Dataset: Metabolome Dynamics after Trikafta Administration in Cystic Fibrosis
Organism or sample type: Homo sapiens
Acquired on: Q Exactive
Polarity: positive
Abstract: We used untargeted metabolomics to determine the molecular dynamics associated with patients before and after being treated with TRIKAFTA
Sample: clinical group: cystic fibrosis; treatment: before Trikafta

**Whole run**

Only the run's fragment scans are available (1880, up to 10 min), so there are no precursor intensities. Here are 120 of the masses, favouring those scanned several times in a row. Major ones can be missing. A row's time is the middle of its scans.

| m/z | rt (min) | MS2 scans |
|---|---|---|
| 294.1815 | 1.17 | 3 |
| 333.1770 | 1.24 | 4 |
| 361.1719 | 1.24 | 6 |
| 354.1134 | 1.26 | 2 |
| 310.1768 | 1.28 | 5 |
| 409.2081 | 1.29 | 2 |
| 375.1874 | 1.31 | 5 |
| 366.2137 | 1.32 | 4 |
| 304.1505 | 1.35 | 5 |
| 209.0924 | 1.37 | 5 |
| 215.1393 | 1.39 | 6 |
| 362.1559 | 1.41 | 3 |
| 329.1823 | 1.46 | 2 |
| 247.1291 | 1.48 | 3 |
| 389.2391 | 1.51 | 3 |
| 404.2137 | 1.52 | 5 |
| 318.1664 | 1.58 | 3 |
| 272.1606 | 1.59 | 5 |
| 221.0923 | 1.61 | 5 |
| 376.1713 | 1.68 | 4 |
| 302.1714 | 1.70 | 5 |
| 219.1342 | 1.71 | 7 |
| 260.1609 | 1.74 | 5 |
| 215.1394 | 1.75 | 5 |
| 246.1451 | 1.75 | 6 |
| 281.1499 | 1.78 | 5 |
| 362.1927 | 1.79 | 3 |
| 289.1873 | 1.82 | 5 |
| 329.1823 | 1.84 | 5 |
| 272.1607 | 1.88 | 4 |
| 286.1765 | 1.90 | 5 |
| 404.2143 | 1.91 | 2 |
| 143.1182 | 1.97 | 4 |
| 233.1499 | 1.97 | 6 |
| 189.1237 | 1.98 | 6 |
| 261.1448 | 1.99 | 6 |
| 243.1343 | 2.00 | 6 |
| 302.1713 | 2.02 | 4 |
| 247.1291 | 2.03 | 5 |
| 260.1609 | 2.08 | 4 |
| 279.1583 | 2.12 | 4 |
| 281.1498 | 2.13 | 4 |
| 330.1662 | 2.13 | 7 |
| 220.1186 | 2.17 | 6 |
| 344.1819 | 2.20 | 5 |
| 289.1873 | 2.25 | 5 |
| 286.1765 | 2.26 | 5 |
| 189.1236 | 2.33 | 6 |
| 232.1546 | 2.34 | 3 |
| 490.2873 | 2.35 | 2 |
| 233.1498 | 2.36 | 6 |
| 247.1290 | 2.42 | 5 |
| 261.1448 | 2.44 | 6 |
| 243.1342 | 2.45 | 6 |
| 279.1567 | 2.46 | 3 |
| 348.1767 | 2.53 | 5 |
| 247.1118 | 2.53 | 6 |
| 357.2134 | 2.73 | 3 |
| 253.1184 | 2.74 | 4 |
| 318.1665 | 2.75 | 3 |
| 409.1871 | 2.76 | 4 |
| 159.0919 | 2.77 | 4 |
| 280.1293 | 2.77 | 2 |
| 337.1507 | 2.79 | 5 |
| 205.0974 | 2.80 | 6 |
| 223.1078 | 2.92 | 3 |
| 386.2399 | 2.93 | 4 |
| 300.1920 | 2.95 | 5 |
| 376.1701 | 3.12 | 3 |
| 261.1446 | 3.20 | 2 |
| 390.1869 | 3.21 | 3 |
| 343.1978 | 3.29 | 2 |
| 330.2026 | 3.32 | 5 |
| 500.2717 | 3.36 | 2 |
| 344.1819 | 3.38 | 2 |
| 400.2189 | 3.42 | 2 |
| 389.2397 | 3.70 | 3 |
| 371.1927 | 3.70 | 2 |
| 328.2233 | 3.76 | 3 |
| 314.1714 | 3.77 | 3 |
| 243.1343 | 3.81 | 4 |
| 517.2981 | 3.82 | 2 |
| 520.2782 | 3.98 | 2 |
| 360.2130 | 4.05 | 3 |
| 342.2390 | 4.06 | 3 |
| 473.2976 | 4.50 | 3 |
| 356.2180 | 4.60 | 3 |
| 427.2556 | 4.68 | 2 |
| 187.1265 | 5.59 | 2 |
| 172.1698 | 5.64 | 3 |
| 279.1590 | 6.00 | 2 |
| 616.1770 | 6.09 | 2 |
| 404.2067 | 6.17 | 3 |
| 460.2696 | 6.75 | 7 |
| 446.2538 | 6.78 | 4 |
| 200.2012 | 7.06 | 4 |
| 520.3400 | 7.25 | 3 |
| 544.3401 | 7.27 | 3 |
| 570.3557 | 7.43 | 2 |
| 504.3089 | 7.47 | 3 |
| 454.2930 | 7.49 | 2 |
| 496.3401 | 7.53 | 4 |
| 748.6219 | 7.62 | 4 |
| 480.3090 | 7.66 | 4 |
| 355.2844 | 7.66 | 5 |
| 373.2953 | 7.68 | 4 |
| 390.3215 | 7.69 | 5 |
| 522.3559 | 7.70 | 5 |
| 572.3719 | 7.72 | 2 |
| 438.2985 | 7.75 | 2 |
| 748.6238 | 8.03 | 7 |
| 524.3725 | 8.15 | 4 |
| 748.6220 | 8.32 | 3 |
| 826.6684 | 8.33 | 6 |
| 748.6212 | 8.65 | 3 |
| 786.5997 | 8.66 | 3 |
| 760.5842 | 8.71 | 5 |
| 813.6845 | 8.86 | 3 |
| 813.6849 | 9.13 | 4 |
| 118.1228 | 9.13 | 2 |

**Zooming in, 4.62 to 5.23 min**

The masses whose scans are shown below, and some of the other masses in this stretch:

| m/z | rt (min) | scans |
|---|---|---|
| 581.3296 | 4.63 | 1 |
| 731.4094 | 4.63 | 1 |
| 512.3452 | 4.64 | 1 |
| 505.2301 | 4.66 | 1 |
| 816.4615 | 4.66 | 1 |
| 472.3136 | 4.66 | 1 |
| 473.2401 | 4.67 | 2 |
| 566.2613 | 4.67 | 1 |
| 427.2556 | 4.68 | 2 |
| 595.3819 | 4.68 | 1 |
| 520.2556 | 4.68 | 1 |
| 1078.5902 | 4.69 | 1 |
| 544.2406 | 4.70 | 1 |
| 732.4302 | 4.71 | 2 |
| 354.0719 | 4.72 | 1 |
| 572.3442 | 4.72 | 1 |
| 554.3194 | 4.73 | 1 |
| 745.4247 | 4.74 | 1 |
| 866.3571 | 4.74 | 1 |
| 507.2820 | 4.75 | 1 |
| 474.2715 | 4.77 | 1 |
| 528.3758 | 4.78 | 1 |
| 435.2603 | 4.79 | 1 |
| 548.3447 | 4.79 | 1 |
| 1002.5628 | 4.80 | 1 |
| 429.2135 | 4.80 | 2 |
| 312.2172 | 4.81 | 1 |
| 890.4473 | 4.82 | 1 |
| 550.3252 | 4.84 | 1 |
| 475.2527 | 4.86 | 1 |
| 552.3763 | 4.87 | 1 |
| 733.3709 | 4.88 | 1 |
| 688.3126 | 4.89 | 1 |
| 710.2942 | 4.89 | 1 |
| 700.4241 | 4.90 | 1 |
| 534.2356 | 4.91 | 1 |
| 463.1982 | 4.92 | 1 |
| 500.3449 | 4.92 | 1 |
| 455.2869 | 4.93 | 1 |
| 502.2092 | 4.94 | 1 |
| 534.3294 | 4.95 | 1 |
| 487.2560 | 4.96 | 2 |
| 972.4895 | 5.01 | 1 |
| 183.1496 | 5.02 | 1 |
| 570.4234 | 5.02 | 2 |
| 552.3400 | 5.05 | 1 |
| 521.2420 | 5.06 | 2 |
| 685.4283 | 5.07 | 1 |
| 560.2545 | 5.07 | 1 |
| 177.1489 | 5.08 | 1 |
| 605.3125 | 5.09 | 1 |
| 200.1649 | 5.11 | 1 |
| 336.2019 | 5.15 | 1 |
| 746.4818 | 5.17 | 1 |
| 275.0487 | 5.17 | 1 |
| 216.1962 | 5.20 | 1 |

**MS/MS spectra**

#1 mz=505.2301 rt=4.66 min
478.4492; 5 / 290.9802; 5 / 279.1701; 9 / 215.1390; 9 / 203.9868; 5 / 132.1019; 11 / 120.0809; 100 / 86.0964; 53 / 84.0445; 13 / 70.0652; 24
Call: Tentative composition C24H33N4O8+. Estimated probability 0.70.

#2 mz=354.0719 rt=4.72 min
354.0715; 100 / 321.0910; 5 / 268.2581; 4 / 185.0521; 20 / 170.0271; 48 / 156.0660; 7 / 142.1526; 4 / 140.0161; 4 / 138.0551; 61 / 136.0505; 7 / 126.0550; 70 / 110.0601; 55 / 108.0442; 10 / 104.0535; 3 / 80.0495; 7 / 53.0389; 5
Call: [M+H]+ of C15H13F2N3O3S, probably 4'-O-Demethyl pantoprazole sulfide, COc1c(CSc2nc3ccc(OC(F)F)cc3[nH]2)[nH]ccc1=O. Estimated probability 0.70.
Candidates for C15H13F2N3O3S [M+H]+, with the chance of each: 4'-O-Demethyl pantoprazole sulfide, COc1c(CSc2nc3ccc(OC(F)F)cc3[nH]2)[nH]ccc1=O 0.70; not listed 0.30

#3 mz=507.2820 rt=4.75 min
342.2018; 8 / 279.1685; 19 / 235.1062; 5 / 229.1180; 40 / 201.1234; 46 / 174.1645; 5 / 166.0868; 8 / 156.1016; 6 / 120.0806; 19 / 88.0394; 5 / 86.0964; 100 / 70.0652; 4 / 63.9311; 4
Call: Tentatively CC(C)CC(NC(=O)C(NC(=O)C(N)CCC(=O)O)C(C)C)C(=O)NC(Cc1ccccc1)C(=O)O or a related isomer (C25H38N4O7, [M+H]+). Estimated probability 0.52.

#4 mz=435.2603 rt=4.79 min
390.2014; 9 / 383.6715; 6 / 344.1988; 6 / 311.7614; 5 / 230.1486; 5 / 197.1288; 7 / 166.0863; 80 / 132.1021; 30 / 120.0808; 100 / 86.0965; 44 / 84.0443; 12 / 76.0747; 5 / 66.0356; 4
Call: C22H35N4O5+; most likely C22H34N4O5 as [M+H]+. No structure assigned. Estimated probability 0.80. Class: Polypeptides.

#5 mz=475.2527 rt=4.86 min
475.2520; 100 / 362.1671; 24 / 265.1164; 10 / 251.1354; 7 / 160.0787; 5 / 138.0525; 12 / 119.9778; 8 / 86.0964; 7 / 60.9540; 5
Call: C22H36N4NaO6+; most likely C22H36N4O6 as [M+Na]+. No structure assigned.

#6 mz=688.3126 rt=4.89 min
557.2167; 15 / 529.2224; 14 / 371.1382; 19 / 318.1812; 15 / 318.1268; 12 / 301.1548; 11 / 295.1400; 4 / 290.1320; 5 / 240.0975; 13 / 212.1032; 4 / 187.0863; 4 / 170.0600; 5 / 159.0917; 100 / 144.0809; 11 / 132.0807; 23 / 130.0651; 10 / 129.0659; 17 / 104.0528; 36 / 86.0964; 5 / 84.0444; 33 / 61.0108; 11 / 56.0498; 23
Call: C32H46N7O8S+; most likely C32H45N7O8S as [M+H]+. No structure assigned. Estimated probability 0.99. Class: Carboxylic acids and derivatives.
Candidates for C32H45N7O8S [M+H]+, with the chance of each: CSCCC(NC(=O)C(CCC(N)=O)NC(=O)C1CCC(=O)N1)C(=O)NC(Cc1c[nH]c2ccccc12)C(=O)NC(CC(C)C)C(=O)O (in silico) 0.14; CCC(C)C(NC(=O)C(Cc1c[nH]c2ccccc12)NC(=O)C(CCSC)NC(=O)C(CCC(N)=O)NC(=O)C1CCC(=O)N1)C(=O)O (in silico) 0.06; not listed 0.80

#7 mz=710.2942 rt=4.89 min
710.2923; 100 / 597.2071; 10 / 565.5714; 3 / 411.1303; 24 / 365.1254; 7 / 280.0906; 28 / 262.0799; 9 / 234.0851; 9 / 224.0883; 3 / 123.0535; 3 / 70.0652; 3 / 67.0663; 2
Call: Appears at about the same time as scan 6, and the two masses fit one molecule, C32H45N7O8S, as [M+H]+ there and [M+Na]+ here. That would make the ion C32H45N7NaO8S+.

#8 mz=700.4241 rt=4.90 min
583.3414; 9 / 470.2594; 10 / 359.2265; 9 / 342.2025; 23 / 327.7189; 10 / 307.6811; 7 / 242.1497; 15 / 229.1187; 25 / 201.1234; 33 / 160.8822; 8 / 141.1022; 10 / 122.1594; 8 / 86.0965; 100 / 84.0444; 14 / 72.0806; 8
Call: C32H58N7O10+; most likely C32H57N7O10 as [M+H]+. No structure assigned. Estimated probability 0.97.

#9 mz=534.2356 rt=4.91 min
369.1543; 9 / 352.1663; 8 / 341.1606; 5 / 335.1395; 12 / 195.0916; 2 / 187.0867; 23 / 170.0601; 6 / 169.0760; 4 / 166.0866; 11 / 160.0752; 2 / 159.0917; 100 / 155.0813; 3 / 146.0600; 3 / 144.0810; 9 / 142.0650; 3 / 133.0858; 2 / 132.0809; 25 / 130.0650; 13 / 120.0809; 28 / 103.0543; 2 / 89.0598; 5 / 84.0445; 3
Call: C28H32N5O6+; most likely C28H31N5O6 as [M+H]+. No structure assigned. Estimated probability 0.97.
Candidates for C28H31N5O6 [M+H]+, with the chance of each: CC(NC(=O)C1CCC(=O)N1)C(=O)NC(Cc1c[nH]c2ccccc12)C(=O)NC(Cc1ccccc1)C(=O)O (in silico) 0.17; not listed 0.83

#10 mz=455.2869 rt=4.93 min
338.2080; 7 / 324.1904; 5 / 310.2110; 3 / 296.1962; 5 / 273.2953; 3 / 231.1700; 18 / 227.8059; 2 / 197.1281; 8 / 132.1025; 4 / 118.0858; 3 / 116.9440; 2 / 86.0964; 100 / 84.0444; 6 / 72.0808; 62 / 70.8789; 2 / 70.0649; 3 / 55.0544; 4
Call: Ion formula C22H39N4O6+; adduct and structure open. Estimated probability 0.99.

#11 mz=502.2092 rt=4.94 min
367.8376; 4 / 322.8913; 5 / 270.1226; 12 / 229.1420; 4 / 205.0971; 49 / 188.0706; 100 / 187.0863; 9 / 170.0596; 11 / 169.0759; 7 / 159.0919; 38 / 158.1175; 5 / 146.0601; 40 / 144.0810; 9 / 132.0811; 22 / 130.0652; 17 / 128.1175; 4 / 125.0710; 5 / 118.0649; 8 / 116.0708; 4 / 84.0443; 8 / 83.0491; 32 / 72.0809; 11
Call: C27H28N5O5+; most likely C27H27N5O5 as [M+H]+. No structure assigned. Estimated probability 0.94. Class: Carboxylic acids and derivatives.
Candidates for C27H27N5O5 [M+H]+, with the chance of each: O=C1CCC(C(=O)NC(Cc2c[nH]c3ccccc23)C(=O)NC(Cc2c[nH]c3ccccc23)C(=O)O)N1 (in silico) 0.14; not listed 0.86

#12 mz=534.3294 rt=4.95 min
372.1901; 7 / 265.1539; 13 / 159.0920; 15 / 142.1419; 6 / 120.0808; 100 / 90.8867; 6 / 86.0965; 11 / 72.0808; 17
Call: C27H44N5O6+; most likely C27H43N5O6 as [M+H]+. No structure assigned. Estimated probability 0.73.

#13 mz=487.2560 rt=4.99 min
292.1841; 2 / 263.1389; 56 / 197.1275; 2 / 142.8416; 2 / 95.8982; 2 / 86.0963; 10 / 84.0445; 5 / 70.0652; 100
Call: Ion formula C25H35N4O6+; adduct and structure open. Estimated probability 0.98.

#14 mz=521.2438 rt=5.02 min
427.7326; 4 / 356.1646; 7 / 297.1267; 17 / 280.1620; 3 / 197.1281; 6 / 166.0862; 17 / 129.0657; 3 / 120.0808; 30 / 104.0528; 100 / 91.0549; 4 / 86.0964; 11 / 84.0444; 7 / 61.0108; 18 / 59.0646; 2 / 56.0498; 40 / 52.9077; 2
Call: C25H37N4O6S+; most likely C25H36N4O6S as [M+H]+. No structure assigned. Estimated probability 0.92.

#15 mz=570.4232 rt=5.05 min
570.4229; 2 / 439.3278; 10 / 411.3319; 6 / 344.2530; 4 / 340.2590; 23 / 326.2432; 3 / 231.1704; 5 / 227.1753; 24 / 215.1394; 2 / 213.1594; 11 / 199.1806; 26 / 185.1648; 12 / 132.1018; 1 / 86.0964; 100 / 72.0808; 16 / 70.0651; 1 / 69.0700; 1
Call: C29H56N5O6+; most likely C29H55N5O6 as [M+H]+. No structure assigned. Estimated probability 0.99.

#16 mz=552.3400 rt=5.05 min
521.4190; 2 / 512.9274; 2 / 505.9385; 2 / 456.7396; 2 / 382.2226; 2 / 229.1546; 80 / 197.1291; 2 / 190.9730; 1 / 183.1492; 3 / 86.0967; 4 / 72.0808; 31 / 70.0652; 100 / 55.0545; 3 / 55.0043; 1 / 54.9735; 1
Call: Ion formula C27H46N5O7+; adduct and structure open. Estimated probability 0.91.

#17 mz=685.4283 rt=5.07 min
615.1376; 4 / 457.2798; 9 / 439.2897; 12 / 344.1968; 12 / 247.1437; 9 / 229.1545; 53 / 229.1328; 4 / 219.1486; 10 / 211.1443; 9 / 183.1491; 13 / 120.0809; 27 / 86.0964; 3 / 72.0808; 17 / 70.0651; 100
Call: C36H57N6O7+; most likely C36H56N6O7 as [M+H]+. No structure assigned. Estimated probability 0.99.

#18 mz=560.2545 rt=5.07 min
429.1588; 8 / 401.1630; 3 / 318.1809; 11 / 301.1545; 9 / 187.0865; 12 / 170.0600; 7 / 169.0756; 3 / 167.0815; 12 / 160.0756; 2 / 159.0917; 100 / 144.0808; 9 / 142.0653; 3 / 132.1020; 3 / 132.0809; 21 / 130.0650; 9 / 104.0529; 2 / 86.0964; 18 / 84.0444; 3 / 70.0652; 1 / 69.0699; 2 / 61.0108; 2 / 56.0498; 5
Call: C27H38N5O6S+; most likely C27H37N5O6S as [M+H]+. No structure assigned. Estimated probability 0.96.
Candidates for C27H37N5O6S [M+H]+, with the chance of each: CCC(C)C(NC(=O)C(Cc1c[nH]c2ccccc12)NC(=O)C(CCSC)NC(=O)C1CCC(=O)N1)C(=O)O (in silico) 0.18; not listed 0.82

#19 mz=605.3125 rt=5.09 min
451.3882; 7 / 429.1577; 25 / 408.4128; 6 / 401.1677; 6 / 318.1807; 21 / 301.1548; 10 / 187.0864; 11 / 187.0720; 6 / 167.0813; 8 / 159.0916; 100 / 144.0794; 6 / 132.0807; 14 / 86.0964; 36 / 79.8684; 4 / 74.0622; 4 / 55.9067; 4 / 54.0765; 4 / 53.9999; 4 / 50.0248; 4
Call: C29H45N6O6S+; most likely C29H44N6O6S as [M+H]+. No structure assigned. Estimated probability 0.92.

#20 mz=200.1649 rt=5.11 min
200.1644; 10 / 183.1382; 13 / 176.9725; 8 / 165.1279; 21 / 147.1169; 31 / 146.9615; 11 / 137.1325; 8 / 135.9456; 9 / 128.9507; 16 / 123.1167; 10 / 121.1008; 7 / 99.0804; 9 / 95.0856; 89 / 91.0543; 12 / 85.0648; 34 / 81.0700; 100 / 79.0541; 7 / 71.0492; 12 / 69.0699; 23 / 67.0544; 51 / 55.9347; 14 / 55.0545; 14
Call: Ion formula C11H22NO2+; adduct and structure open. Estimated probability 0.96.

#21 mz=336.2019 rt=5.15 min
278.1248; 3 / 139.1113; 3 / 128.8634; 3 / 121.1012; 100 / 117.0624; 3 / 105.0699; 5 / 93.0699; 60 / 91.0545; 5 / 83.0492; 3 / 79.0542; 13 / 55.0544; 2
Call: C15H30NO7+; most likely C15H26O7 as [M+NH4]+. No structure assigned. Estimated probability 0.95.

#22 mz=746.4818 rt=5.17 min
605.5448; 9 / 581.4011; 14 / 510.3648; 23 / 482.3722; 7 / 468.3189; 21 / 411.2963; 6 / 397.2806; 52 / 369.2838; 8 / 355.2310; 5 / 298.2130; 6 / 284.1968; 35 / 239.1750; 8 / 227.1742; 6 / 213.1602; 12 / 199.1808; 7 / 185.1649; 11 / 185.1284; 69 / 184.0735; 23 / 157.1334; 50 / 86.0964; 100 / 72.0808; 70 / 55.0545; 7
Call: C38H64N7O8+; most likely C38H63N7O8 as [M+H]+. No structure assigned. Estimated probability 0.99.

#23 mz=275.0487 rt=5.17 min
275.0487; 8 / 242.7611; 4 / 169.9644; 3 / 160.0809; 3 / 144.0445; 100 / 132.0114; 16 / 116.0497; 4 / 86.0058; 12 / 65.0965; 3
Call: C13H11N2O3S+; most likely C13H10N2O3S as [M+H]+. No structure assigned. Estimated probability 0.97.
Candidates for C13H10N2O3S [M+H]+, with the chance of each: Indolokine A4, O=C(C1=NC(C(=O)O)CS1)c1c[nH]c2ccccc12 0.49; not listed 0.51

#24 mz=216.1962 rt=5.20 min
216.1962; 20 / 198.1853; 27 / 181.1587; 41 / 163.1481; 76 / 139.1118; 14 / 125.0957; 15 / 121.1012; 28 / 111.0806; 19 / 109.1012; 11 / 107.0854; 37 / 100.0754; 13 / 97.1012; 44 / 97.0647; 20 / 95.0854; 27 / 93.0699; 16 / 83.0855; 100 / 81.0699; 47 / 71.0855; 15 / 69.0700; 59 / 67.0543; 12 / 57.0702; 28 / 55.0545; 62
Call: Ion formula C12H26NO2+; adduct and structure open. Estimated probability 1.00.

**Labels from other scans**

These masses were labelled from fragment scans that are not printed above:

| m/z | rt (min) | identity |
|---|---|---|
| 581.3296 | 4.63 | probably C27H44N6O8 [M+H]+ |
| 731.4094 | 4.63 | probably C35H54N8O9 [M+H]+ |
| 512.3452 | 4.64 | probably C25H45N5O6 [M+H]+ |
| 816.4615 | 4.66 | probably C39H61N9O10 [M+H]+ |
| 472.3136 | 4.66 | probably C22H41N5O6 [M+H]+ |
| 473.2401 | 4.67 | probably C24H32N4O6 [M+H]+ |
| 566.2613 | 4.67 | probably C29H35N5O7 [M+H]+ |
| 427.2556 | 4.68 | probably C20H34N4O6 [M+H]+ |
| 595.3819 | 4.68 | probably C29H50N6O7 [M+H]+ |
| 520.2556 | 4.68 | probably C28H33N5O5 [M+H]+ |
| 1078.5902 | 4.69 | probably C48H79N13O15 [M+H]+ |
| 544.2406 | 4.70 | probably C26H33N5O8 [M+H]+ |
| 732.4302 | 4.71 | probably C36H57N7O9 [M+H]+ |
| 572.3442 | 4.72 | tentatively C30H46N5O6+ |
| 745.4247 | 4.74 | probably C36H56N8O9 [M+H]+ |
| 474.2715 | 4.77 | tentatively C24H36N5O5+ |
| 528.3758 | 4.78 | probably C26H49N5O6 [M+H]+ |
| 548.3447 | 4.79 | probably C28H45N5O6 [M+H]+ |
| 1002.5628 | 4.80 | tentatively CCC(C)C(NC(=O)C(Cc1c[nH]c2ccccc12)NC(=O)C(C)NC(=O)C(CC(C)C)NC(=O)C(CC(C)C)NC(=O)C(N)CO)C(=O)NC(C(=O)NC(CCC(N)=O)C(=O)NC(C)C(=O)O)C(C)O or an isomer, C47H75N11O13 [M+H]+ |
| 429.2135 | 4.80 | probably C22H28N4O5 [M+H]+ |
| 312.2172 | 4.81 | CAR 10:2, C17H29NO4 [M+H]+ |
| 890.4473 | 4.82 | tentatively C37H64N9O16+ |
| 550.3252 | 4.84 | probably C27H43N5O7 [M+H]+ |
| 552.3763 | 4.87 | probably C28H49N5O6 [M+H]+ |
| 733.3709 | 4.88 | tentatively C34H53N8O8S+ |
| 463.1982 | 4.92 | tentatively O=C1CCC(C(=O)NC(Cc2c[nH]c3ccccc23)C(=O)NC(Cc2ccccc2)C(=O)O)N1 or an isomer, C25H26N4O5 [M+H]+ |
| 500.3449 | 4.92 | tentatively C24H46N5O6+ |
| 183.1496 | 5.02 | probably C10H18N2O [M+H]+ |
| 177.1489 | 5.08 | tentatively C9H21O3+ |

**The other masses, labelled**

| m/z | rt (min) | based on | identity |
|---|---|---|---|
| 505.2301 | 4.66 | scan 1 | tentatively C24H33N4O8+ |
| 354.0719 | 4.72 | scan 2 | likely 4'-O-Demethyl pantoprazole sulfide, C15H13F2N3O3S [M+H]+ |
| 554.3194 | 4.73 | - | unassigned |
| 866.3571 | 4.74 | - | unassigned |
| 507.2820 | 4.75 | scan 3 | tentatively CC(C)CC(NC(=O)C(NC(=O)C(N)CCC(=O)O)C(C)C)C(=O)NC(Cc1ccccc1)C(=O)O or an isomer, C25H38N4O7 [M+H]+ |
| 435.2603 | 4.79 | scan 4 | probably C22H34N4O5 [M+H]+ |
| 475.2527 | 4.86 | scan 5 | probably C22H36N4O6 [M+Na]+ |
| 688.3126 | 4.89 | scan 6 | probably C32H45N7O8S [M+H]+ |
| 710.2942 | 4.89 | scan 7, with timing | probably [M+Na]+ of the molecule that gives 688.3126 (C32H45N7O8S) |
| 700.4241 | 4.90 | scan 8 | probably C32H57N7O10 [M+H]+ |
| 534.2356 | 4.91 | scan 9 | probably C28H31N5O6 [M+H]+ |
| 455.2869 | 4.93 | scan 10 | C22H39N4O6+ |
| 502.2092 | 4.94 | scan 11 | probably C27H27N5O5 [M+H]+ |
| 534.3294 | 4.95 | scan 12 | probably C27H43N5O6 [M+H]+ |
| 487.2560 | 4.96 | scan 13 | C25H35N4O6+ |
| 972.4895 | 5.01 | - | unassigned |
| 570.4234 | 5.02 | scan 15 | probably C29H55N5O6 [M+H]+ |
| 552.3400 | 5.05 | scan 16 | C27H46N5O7+ |
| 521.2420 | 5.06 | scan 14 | probably C25H36N4O6S [M+H]+ |
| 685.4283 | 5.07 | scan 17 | probably C36H56N6O7 [M+H]+ |
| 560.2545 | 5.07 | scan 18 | probably C27H37N5O6S [M+H]+ |
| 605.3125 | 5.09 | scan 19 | probably C29H44N6O6S [M+H]+ |
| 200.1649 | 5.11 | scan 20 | C11H22NO2+ |
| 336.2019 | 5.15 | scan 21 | probably C15H26O7 [M+NH4]+ |
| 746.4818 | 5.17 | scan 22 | probably C38H63N7O8 [M+H]+ |
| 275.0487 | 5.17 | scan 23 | probably C13H10N2O3S [M+H]+ |
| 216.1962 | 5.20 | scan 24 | C12H26NO2+ |

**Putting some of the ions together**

- At 4.89 min, 2 masses probably come from one molecule, C32H45N7O8S: 688.3126 [M+H]+ and 710.2942 [M+Na]+.